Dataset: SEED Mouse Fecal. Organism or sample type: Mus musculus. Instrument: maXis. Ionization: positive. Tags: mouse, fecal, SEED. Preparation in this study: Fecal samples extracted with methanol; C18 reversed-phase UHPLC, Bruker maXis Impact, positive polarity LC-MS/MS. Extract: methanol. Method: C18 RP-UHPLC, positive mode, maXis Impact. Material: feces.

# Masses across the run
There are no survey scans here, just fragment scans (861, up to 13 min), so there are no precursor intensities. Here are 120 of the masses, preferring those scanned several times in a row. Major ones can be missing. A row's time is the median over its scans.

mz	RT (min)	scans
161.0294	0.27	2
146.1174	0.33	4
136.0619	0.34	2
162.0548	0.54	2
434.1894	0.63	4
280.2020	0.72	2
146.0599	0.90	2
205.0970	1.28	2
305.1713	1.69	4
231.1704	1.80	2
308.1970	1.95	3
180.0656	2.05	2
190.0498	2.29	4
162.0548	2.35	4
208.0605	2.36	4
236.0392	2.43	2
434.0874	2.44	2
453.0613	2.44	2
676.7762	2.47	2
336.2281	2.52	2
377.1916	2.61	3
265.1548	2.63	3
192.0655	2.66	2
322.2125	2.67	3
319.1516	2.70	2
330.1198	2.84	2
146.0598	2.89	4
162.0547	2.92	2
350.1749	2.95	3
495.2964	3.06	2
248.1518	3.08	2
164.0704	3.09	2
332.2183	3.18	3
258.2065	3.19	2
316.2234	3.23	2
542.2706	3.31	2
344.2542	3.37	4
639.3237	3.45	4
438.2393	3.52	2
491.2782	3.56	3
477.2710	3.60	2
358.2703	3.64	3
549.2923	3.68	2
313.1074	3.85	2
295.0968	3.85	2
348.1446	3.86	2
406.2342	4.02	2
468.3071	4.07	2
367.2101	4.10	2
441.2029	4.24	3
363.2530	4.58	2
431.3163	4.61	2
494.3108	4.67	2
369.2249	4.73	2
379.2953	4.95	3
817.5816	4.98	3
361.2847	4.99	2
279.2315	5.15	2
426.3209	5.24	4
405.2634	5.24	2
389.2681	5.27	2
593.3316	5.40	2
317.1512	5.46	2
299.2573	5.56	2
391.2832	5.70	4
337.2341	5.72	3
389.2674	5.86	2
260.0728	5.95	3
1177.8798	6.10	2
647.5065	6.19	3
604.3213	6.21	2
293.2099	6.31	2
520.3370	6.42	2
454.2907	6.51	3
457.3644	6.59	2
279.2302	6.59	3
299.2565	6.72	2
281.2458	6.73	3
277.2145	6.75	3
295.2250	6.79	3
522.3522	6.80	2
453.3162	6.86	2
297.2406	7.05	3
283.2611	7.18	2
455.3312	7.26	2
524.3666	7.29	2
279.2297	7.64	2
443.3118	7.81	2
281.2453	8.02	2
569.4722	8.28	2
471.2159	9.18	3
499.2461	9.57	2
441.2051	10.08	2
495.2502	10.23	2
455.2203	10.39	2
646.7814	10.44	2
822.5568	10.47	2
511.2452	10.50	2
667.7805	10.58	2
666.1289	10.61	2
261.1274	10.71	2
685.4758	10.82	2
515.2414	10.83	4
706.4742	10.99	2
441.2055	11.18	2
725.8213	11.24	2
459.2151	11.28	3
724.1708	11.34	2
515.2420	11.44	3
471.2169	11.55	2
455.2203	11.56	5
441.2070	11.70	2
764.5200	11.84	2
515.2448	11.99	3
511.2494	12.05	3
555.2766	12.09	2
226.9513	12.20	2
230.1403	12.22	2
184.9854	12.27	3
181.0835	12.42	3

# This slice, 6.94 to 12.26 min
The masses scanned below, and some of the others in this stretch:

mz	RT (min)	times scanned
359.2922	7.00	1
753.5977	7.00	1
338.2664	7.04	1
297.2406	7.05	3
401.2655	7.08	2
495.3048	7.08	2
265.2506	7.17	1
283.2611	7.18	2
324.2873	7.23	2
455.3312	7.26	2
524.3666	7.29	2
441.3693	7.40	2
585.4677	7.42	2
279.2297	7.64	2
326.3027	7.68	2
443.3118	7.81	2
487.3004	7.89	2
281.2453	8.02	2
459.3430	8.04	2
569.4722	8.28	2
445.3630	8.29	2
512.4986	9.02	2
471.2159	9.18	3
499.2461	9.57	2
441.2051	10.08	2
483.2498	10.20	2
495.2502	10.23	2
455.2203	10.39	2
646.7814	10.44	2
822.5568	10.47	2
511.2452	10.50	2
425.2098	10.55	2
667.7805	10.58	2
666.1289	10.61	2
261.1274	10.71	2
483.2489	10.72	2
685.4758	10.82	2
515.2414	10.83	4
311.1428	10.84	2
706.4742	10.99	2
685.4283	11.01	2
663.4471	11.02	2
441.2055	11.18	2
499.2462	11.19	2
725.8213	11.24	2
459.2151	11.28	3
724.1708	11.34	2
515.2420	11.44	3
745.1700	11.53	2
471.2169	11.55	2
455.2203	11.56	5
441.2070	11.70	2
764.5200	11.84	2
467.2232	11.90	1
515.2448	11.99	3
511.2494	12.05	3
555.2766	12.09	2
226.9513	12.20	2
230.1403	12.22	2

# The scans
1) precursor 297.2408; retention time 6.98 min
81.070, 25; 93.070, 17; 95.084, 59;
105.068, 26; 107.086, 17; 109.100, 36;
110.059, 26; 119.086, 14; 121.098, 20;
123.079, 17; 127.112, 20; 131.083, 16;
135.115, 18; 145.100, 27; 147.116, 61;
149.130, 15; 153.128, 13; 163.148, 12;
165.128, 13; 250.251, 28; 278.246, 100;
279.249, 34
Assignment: Tentative composition C18H33O3+.
Peaks:
- m/z 81.070 C6H9+
- m/z 93.070 C7H9+
- m/z 95.084 C7H11+
- m/z 105.068 C8H9+
- m/z 107.086 C8H11+
- m/z 109.100 C8H13+
- m/z 119.086 C9H11+
- m/z 123.079 C8H11O+
- m/z 127.112 C8H15O+
- m/z 135.115 C10H15+
- m/z 145.100 C11H13+
- m/z 147.116 C11H15+
- m/z 153.128 C10H17O+
- m/z 163.148 C12H19+
- m/z 165.128 C11H17O+

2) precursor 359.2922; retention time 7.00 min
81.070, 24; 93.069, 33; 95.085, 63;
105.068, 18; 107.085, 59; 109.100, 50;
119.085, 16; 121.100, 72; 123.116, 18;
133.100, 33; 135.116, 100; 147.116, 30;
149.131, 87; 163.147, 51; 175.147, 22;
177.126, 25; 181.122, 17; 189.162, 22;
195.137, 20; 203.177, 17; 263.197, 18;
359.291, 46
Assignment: The ion is C24H39O2+. Class: Steroids and steroid derivatives.
Peaks:
- m/z 81.070 C6H9+
- m/z 93.069 C7H9+
- m/z 95.085 C7H11+
- m/z 105.068 C8H9+
- m/z 107.085 C8H11+
- m/z 109.100 C8H13+
- m/z 119.085 C9H11+
- m/z 121.100 C9H13+
- m/z 123.116 C9H15+
- m/z 133.100 C10H13+
- m/z 135.116 C10H15+
- m/z 147.116 C11H15+
- m/z 149.131 C11H17+
- m/z 163.147 C12H19+
- m/z 175.147 C13H19+
- m/z 177.126 C12H17O+
- m/z 181.122 C11H17O2+
- m/z 189.162 C14H21+
- m/z 195.137 C12H19O2+
- m/z 203.177 C15H23+
- m/z 263.197 C17H27O2+ loss of C7H12
- m/z 359.291 C24H39O2+ (precursor)

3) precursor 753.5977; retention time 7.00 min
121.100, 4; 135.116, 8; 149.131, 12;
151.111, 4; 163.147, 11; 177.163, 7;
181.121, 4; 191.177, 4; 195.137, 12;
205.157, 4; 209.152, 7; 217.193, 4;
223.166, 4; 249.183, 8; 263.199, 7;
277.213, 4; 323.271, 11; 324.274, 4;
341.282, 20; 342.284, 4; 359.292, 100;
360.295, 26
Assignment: The ion is C48H81O6+. Class: Steroids and steroid derivatives.
Peaks:
- m/z 135.116 C10H15+
- m/z 149.131 C11H17+
- m/z 163.147 C12H19+
- m/z 177.163 C13H21+
- m/z 181.121 C11H17O2+
- m/z 191.177 C14H23+
- m/z 195.137 C12H19O2+
- m/z 205.157 C14H21O+
- m/z 209.152 C13H21O2+
- m/z 217.193 C16H25+
- m/z 249.183 C16H25O2+
- m/z 263.199 C17H27O2+
- m/z 323.271 C24H35+
- m/z 341.282 C24H37O+
- m/z 359.292 C24H39O2+

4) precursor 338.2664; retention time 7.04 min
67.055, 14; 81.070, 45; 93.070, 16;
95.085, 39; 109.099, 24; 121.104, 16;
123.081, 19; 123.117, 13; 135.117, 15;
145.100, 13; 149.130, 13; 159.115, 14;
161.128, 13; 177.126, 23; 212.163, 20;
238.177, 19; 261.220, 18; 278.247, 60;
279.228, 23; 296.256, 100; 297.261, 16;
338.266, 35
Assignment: The ion is C20H36NO3+.
Peaks:
- m/z 67.055 C5H7+
- m/z 81.070 C6H9+
- m/z 93.070 C7H9+
- m/z 95.085 C7H11+
- m/z 109.099 C8H13+
- m/z 123.081 C8H11O+
- m/z 123.117 C9H15+
- m/z 135.117 C10H15+
- m/z 145.100 C11H13+
- m/z 159.115 C12H15+
- m/z 177.126 C12H17O+
- m/z 212.163 C12H22NO2+
- m/z 238.177 C14H24NO2+
- m/z 261.220 C18H29O+ loss of C2H7NO2
- m/z 278.247 C18H32NO+ loss of C2H4O2
- m/z 279.228 C18H31O2+ loss of C2H5NO
- m/z 296.256 C18H34NO2+ loss of C2H2O
- m/z 338.266 C20H36NO3+ (precursor)

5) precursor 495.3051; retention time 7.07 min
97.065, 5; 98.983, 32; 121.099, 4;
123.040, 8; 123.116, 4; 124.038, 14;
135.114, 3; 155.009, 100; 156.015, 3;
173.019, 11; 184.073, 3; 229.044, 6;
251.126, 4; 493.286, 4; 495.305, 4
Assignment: Tentatively the lipid LPG O-18:2 (C24H47O8P, [M+H]+).
Peaks:
- m/z 97.065 C6H9O+
- m/z 98.983 H4O4P+
- m/z 121.099 C9H13+
- m/z 123.116 C9H15+
- m/z 155.009 C3H8O5P+
- m/z 173.019 C3H10O6P+
- m/z 229.044 C6H14O7P+
- m/z 251.126 C14H19O4+
- m/z 495.305 C24H48O8P+ (precursor)

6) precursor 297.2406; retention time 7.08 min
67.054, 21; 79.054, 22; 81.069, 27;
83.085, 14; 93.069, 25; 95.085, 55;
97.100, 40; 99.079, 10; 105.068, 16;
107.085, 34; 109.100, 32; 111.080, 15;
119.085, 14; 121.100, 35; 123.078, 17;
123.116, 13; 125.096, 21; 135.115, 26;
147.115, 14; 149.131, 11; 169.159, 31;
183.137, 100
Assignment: The ion is C18H33O3+.
Peaks:
- m/z 67.054 C5H7+
- m/z 79.054 C6H7+
- m/z 81.069 C6H9+
- m/z 83.085 C6H11+
- m/z 93.069 C7H9+
- m/z 95.085 C7H11+
- m/z 97.100 C7H13+
- m/z 99.079 C6H11O+
- m/z 105.068 C8H9+
- m/z 107.085 C8H11+
- m/z 109.100 C8H13+
- m/z 111.080 C7H11O+
- m/z 119.085 C9H11+
- m/z 121.100 C9H13+
- m/z 123.078 C8H11O+
- m/z 123.116 C9H15+
- m/z 125.096 C8H13O+
- m/z 135.115 C10H15+
- m/z 147.115 C11H15+
- m/z 149.131 C11H17+
- m/z 169.159 C11H21O+
- m/z 183.137 C11H19O2+

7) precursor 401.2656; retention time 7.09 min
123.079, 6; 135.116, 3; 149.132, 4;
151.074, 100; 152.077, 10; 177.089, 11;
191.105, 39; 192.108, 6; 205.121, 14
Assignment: [M+H]+ of C25H36O4; best candidate, uncertain: 11'-carboxy-gamma-tocotrienol, CC(=CCCC1(C)CCc2cc(O)c(C)c(C)c2O1)CCC=C(C)CCC(=O)O. Class: Prenol lipids.
Peaks:
- m/z 123.079 C8H11O+
- m/z 151.074 C9H11O2+
- m/z 177.089 C11H13O2+
- m/z 191.105 C12H15O2+
- m/z 205.121 C13H17O2+
Possible structures for C25H36O4 [M+H]+ (probability):
- 11'-carboxy-gamma-tocotrienol, CC(=CCCC1(C)CCc2cc(O)c(C)c(C)c2O1)CCC=C(C)CCC(=O)O (58%)
- not listed (42%)

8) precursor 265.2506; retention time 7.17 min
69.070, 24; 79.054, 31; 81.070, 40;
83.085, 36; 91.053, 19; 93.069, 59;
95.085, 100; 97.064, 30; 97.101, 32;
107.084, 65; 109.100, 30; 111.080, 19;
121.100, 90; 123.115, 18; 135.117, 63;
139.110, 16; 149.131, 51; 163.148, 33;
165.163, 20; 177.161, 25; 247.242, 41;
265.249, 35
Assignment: The ion is C18H33O+.
Peaks:
- m/z 69.070 C5H9+
- m/z 79.054 C6H7+
- m/z 81.070 C6H9+
- m/z 83.085 C6H11+
- m/z 91.053 C7H7+
- m/z 93.069 C7H9+
- m/z 95.085 C7H11+
- m/z 97.064 C6H9O+
- m/z 97.101 C7H13+
- m/z 107.084 C8H11+
- m/z 109.100 C8H13+
- m/z 111.080 C7H11O+
- m/z 121.100 C9H13+
- m/z 123.115 C9H15+
- m/z 135.117 C10H15+
- m/z 139.110 C9H15O+
- m/z 149.131 C11H17+
- m/z 163.148 C12H19+
- m/z 165.163 C12H21+
- m/z 177.161 C13H21+ loss of C5H12O
- m/z 247.242 C18H31+ loss of H2O
- m/z 265.249 C18H33O+ (precursor)

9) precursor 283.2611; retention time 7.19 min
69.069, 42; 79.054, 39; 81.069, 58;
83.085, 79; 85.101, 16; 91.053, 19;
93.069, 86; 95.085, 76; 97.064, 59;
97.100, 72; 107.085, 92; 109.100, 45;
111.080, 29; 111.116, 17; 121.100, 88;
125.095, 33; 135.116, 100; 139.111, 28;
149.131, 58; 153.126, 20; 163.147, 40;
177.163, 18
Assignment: The ion is C18H35O2+. Class: Fatty Acyls.
Peaks:
- m/z 69.069 C5H9+
- m/z 79.054 C6H7+
- m/z 81.069 C6H9+
- m/z 83.085 C6H11+
- m/z 85.101 C6H13+
- m/z 91.053 C7H7+
- m/z 93.069 C7H9+
- m/z 95.085 C7H11+
- m/z 97.064 C6H9O+
- m/z 97.100 C7H13+
- m/z 107.085 C8H11+
- m/z 109.100 C8H13+
- m/z 111.080 C7H11O+
- m/z 111.116 C8H15+
- m/z 121.100 C9H13+
- m/z 125.095 C8H13O+
- m/z 135.116 C10H15+
- m/z 139.111 C9H15O+
- m/z 149.131 C11H17+
- m/z 153.126 C10H17O+

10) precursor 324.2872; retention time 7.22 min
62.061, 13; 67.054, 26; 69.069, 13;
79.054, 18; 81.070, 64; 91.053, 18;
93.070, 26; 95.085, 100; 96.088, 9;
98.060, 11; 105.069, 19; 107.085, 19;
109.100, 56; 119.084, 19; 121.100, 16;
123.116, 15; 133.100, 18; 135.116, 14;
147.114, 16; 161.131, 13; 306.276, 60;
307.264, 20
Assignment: The ion is C20H38NO2+.
Peaks:
- m/z 62.061 C2H8NO+
- m/z 67.054 C5H7+
- m/z 69.069 C5H9+
- m/z 79.054 C6H7+
- m/z 81.070 C6H9+
- m/z 91.053 C7H7+
- m/z 93.070 C7H9+
- m/z 95.085 C7H11+
- m/z 98.060 C5H8NO+
- m/z 105.069 C8H9+
- m/z 107.085 C8H11+
- m/z 109.100 C8H13+
- m/z 119.084 C9H11+
- m/z 121.100 C9H13+
- m/z 123.116 C9H15+
- m/z 133.100 C10H13+
- m/z 135.116 C10H15+
- m/z 161.131 C12H17+
- m/z 306.276 C20H36NO+ loss of H2O
- m/z 307.264 C20H35O2+ loss of NH3

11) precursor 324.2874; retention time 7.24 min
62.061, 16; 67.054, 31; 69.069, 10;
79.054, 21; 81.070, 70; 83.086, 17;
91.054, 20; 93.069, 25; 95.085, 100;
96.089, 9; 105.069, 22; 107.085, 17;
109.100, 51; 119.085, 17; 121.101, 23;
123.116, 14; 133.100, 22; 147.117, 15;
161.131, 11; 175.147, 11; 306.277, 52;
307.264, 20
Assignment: Ion C20H38NO2+, likely [M+H]+ of C20H37NO2; structure open.
Peaks:
- m/z 62.061 C2H8NO+
- m/z 67.054 C5H7+
- m/z 69.069 C5H9+
- m/z 79.054 C6H7+
- m/z 81.070 C6H9+
- m/z 83.086 C6H11+
- m/z 91.054 C7H7+
- m/z 93.069 C7H9+
- m/z 95.085 C7H11+
- m/z 105.069 C8H9+
- m/z 107.085 C8H11+
- m/z 109.100 C8H13+
- m/z 119.085 C9H11+
- m/z 121.101 C9H13+
- m/z 123.116 C9H15+
- m/z 133.100 C10H13+
- m/z 147.117 C11H15+
- m/z 161.131 C12H17+
- m/z 175.147 C13H19+
- m/z 306.277 C20H36NO+ loss of H2O
- m/z 307.264 C20H35O2+ loss of NH3

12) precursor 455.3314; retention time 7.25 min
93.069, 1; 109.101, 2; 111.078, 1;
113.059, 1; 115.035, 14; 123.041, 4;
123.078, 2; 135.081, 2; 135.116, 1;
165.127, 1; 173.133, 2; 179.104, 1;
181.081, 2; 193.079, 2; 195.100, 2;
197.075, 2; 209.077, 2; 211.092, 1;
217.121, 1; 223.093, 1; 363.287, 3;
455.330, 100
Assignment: Tentative composition C24H48NaO6+. A better scan would help confirm this.
Peaks:
- m/z 93.069 C7H9+
- m/z 109.101 C8H13+
- m/z 111.078 C5H12NaO+
- m/z 115.035 C3H8NaO3+
- m/z 123.041 C5H8NaO2+
- m/z 123.078 C6H12NaO+
- m/z 135.081 C9H11O+
- m/z 135.116 C10H15+
- m/z 165.127 C11H17O+
- m/z 173.133 C13H17+
- m/z 181.081 C8H14NaO3+
- m/z 211.092 C9H16NaO4+
- m/z 455.330 C24H48NaO6+ (precursor)

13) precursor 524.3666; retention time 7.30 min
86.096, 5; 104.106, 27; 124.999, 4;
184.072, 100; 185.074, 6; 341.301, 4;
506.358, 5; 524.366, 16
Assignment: Lipid: LPC 18:0 (C26H54NO7P, [M+H]+).
Peaks:
- m/z 86.096 C5H12N+
- m/z 104.106 C5H14NO+
- m/z 124.999 C2H6O4P+
- m/z 184.072 C5H15NO4P+
- m/z 341.301 C21H41O3+
- m/z 506.358 C26H53NO6P+ loss of H2O
- m/z 524.366 C26H55NO7P+ (precursor)

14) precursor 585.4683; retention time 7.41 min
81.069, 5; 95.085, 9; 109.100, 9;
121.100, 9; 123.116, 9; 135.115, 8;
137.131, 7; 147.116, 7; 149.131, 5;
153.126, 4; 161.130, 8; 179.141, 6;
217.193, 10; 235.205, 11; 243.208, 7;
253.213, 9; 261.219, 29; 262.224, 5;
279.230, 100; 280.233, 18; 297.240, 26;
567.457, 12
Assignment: Tentative composition C34H65O7+.
Peaks:
- m/z 81.069 C6H9+
- m/z 95.085 C7H11+
- m/z 109.100 C8H13+
- m/z 121.100 C9H13+
- m/z 123.116 C9H15+
- m/z 135.115 C10H15+
- m/z 137.131 C10H17+
- m/z 147.116 C11H15+
- m/z 149.131 C11H17+
- m/z 153.126 C10H17O+
- m/z 161.130 C12H17+
- m/z 179.141 C12H19O+
- m/z 217.193 C16H25+
- m/z 235.205 C16H27O+
- m/z 243.208 C18H27+
- m/z 253.213 C16H29O2+
- m/z 261.219 C18H29O+
- m/z 279.230 C18H31O2+
- m/z 297.240 C18H33O3+
- m/z 567.457 C34H63O6+ loss of H2O

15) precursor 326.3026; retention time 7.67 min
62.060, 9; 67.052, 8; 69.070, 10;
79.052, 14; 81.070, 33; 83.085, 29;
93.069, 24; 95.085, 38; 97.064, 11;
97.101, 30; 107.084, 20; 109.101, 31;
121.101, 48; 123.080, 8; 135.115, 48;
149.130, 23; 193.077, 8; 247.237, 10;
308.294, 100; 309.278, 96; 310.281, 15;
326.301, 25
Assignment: Tentatively the lipid NAE 18:1 (C20H39NO2, [M+H]+).
Peaks:
- m/z 62.060 C2H8NO+
- m/z 67.052 C5H7+
- m/z 69.070 C5H9+
- m/z 79.052 C6H7+
- m/z 81.070 C6H9+
- m/z 83.085 C6H11+
- m/z 93.069 C7H9+
- m/z 95.085 C7H11+
- m/z 97.064 C6H9O+
- m/z 97.101 C7H13+
- m/z 107.084 C8H11+
- m/z 109.101 C8H13+
- m/z 121.101 C9H13+
- m/z 123.080 C8H11O+
- m/z 135.115 C10H15+
- m/z 149.130 C11H17+
- m/z 308.294 C20H38NO+ loss of H2O
- m/z 309.278 C20H37O2+ loss of NH3
- m/z 326.301 C20H40NO2+ (precursor)

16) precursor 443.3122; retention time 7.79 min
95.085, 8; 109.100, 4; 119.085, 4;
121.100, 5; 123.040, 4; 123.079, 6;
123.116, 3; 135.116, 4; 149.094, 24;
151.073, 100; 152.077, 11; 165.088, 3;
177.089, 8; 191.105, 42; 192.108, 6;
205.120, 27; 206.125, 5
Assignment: Tentatively CC(=CCCC1(C)CCc2c(C)c(O)cc(C)c2O1)CCC=C(C)CCCC(C)C(=O)O or a related isomer (C28H42O4, [M+H]+). Class: Prenol lipids.
Peaks:
- m/z 95.085 C7H11+
- m/z 119.085 C9H11+
- m/z 121.100 C9H13+
- m/z 123.079 C8H11O+
- m/z 135.116 C10H15+
- m/z 149.094 C10H13O+
- m/z 151.073 C9H11O2+
- m/z 177.089 C11H13O2+
- m/z 191.105 C12H15O2+
- m/z 205.120 C13H17O2+
Possible structures for C28H42O4 [M+H]+ (probability):
- CC(=CCCC1(C)CCc2c(C)c(O)cc(C)c2O1)CCC=C(C)CCCC(C)C(=O)O (8%)
- COc1cc(C)c2c(c1)CCC(C)(CCC=C(C)CCC=C(C)CCCC(C)C(=O)O)O2 (8%)
- CC(=CCCC1(C)CCc2cc(O)c(C)c(C)c2O1)CCC=C(C)CCCC(C)C(=O)O (in silico) (7%)
- COC(=O)C(C)CCCC(C)=CCCC(C)=CCCC1(C)CCc2cc(O)cc(C)c2O1 (4%)
- not listed (73%)

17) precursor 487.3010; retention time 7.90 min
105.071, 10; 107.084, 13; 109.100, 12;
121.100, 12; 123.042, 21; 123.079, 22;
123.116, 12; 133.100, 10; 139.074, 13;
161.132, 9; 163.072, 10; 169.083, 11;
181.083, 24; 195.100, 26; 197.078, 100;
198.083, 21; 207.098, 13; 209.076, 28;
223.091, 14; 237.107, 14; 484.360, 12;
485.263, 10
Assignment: Tentative composition C29H43O6+. A better scan would help confirm this.
Peaks:
- m/z 105.071 C8H9+
- m/z 107.084 C8H11+
- m/z 109.100 C8H13+
- m/z 121.100 C9H13+
- m/z 123.042 C7H7O2+
- m/z 123.079 C8H11O+
- m/z 123.116 C9H15+
- m/z 133.100 C10H13+
- m/z 139.074 C8H11O2+
- m/z 161.132 C12H17+
- m/z 181.083 C10H13O3+
- m/z 195.100 C11H15O3+
- m/z 197.078 C10H13O4+

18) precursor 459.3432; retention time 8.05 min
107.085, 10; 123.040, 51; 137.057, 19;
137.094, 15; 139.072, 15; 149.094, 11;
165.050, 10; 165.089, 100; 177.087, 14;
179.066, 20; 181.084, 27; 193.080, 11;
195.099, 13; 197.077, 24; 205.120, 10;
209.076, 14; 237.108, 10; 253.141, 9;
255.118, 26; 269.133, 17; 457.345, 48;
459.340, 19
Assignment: Tentative composition C29H47O4+. Some main peaks are unassigned, so the spectrum may be mixed.

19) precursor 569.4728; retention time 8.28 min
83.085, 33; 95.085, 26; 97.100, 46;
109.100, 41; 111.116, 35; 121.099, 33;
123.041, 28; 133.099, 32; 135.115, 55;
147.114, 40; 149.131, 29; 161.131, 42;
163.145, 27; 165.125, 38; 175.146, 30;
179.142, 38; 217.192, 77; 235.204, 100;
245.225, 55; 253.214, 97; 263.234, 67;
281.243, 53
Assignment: Tentative composition C34H65O6+. This ion alone may not settle the call.
Peaks:
- m/z 83.085 C6H11+
- m/z 95.085 C7H11+
- m/z 97.100 C7H13+
- m/z 109.100 C8H13+
- m/z 111.116 C8H15+
- m/z 121.099 C9H13+
- m/z 133.099 C10H13+
- m/z 135.115 C10H15+
- m/z 147.114 C11H15+
- m/z 149.131 C11H17+
- m/z 161.131 C12H17+
- m/z 165.125 C11H17O+
- m/z 175.146 C13H19+
- m/z 179.142 C12H19O+
- m/z 217.192 C16H25+
- m/z 235.204 C16H27O+
- m/z 245.225 C18H29+
- m/z 253.214 C16H29O2+
- m/z 263.234 C18H31O+
- m/z 281.243 C18H33O2+

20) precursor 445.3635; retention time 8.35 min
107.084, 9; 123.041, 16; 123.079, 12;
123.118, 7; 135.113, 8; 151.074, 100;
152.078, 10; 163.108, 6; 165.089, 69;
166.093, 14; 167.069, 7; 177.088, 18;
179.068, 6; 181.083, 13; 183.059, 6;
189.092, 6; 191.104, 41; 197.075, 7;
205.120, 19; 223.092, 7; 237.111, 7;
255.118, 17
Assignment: Tentative composition C29H49O3+. A better scan would help confirm this.
Peaks:
- m/z 107.084 C8H11+
- m/z 123.079 C8H11O+
- m/z 123.118 C9H15+
- m/z 151.074 C9H11O2+
- m/z 165.089 C10H13O2+
- m/z 167.069 C9H11O3+
- m/z 179.068 C10H11O3+
- m/z 189.092 C12H13O2+
- m/z 191.104 C12H15O2+
- m/z 205.120 C13H17O2+

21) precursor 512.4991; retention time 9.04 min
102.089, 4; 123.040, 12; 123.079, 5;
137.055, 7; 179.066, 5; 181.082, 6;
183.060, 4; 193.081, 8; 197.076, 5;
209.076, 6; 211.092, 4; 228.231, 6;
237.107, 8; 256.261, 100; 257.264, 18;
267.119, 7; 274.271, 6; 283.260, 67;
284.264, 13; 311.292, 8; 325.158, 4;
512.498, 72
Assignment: Tentative composition C32H66NO3+. A better scan would help confirm this.
Peaks:
- m/z 123.079 C8H11O+
- m/z 228.231 C14H30NO+
- m/z 256.261 C16H34NO+
- m/z 274.271 C16H36NO2+
- m/z 283.260 C18H35O2+
- m/z 311.292 C20H39O2+
- m/z 512.498 C32H66NO3+ (precursor)

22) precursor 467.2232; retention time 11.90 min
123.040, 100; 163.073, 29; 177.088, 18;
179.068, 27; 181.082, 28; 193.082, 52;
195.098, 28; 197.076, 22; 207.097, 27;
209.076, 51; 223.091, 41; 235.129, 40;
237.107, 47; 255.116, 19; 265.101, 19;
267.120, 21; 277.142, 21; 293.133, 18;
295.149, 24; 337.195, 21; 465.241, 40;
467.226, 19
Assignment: Ranked ion formulas (unconfirmed): C22H36NaO9+, score 0.12.

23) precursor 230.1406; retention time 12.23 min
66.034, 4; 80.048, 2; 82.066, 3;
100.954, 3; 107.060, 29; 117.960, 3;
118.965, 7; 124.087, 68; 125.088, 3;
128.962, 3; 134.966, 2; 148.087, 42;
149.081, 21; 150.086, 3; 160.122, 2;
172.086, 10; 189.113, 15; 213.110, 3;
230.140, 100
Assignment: The ion is C12H16N5+. Class: Diazines.
Peaks:
- m/z 66.034 C4H4N+
- m/z 82.066 C5H8N+
- m/z 107.060 C6H7N2+
- m/z 124.087 C6H10N3+
- m/z 148.087 C8H10N3+ loss of C4H6N2
- m/z 149.081 C7H9N4+ loss of C5H7N
- m/z 172.086 C10H10N3+ loss of C2H6N2
- m/z 189.113 C10H13N4+ loss of C2H3N
- m/z 230.140 C12H16N5+ (precursor)

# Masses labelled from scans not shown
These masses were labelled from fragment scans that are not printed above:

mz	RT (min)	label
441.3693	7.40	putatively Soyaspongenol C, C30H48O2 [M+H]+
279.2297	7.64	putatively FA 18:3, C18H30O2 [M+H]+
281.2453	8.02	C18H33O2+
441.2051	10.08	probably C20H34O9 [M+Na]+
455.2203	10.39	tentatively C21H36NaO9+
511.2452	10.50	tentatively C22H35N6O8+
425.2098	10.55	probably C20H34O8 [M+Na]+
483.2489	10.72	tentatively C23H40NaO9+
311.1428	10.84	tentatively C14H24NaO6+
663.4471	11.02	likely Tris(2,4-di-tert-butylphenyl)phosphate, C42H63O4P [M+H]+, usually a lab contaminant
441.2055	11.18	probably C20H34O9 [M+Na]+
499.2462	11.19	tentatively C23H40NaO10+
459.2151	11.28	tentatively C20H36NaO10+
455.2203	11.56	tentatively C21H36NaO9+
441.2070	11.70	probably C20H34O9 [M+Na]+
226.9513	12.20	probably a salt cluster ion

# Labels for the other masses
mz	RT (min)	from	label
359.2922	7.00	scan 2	C24H39O2+
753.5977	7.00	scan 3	C48H81O6+
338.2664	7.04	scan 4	C20H36NO3+
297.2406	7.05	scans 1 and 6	tentatively C18H33O3+
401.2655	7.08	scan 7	tentatively 11'-carboxy-gamma-tocotrienol, C25H36O4 [M+H]+
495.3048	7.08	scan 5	tentatively LPG O-18:2, C24H47O8P [M+H]+
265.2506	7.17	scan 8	C18H33O+
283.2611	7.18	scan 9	C18H35O2+
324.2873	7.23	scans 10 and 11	probably C20H37NO2 [M+H]+
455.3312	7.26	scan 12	tentatively C24H48NaO6+
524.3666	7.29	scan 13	LPC 18:0, C26H54NO7P [M+H]+
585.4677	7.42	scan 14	tentatively C34H65O7+
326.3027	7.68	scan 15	tentatively NAE 18:1, C20H39NO2 [M+H]+
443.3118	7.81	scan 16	tentatively CC(=CCCC1(C)CCc2c(C)c(O)cc(C)c2O1)CCC=C(C)CCCC(C)C(=O)O or an isomer, C28H42O4 [M+H]+
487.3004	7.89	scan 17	tentatively C29H43O6+
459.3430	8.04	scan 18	tentatively C29H47O4+ (the spectrum may be mixed)
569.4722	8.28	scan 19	tentatively C34H65O6+
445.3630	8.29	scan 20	tentatively C29H49O3+
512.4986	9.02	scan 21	tentatively C32H66NO3+
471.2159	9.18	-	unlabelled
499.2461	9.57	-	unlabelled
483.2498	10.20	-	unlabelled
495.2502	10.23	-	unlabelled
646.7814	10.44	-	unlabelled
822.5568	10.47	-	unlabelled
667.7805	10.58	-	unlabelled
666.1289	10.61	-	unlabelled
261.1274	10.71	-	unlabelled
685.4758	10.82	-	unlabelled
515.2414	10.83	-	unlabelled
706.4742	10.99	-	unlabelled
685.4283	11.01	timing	probably [M+Na]+ of the molecule that gives 663.4471 (likely Tris(2,4-di-tert-butylphenyl)phosphate), usually a lab contaminant
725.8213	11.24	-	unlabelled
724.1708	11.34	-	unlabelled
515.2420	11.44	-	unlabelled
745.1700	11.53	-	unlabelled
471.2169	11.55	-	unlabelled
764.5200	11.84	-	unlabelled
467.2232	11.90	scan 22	unlabelled
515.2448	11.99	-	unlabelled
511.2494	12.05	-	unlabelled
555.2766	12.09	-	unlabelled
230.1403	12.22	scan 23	C12H16N5+

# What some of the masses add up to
- At 11.02 min, 2 masses probably come from one molecule, likely Tris(2,4-di-tert-butylphenyl)phosphate (C42H63O4P), usually a lab contaminant: 663.4471 [M+H]+ and 685.4283 [M+Na]+.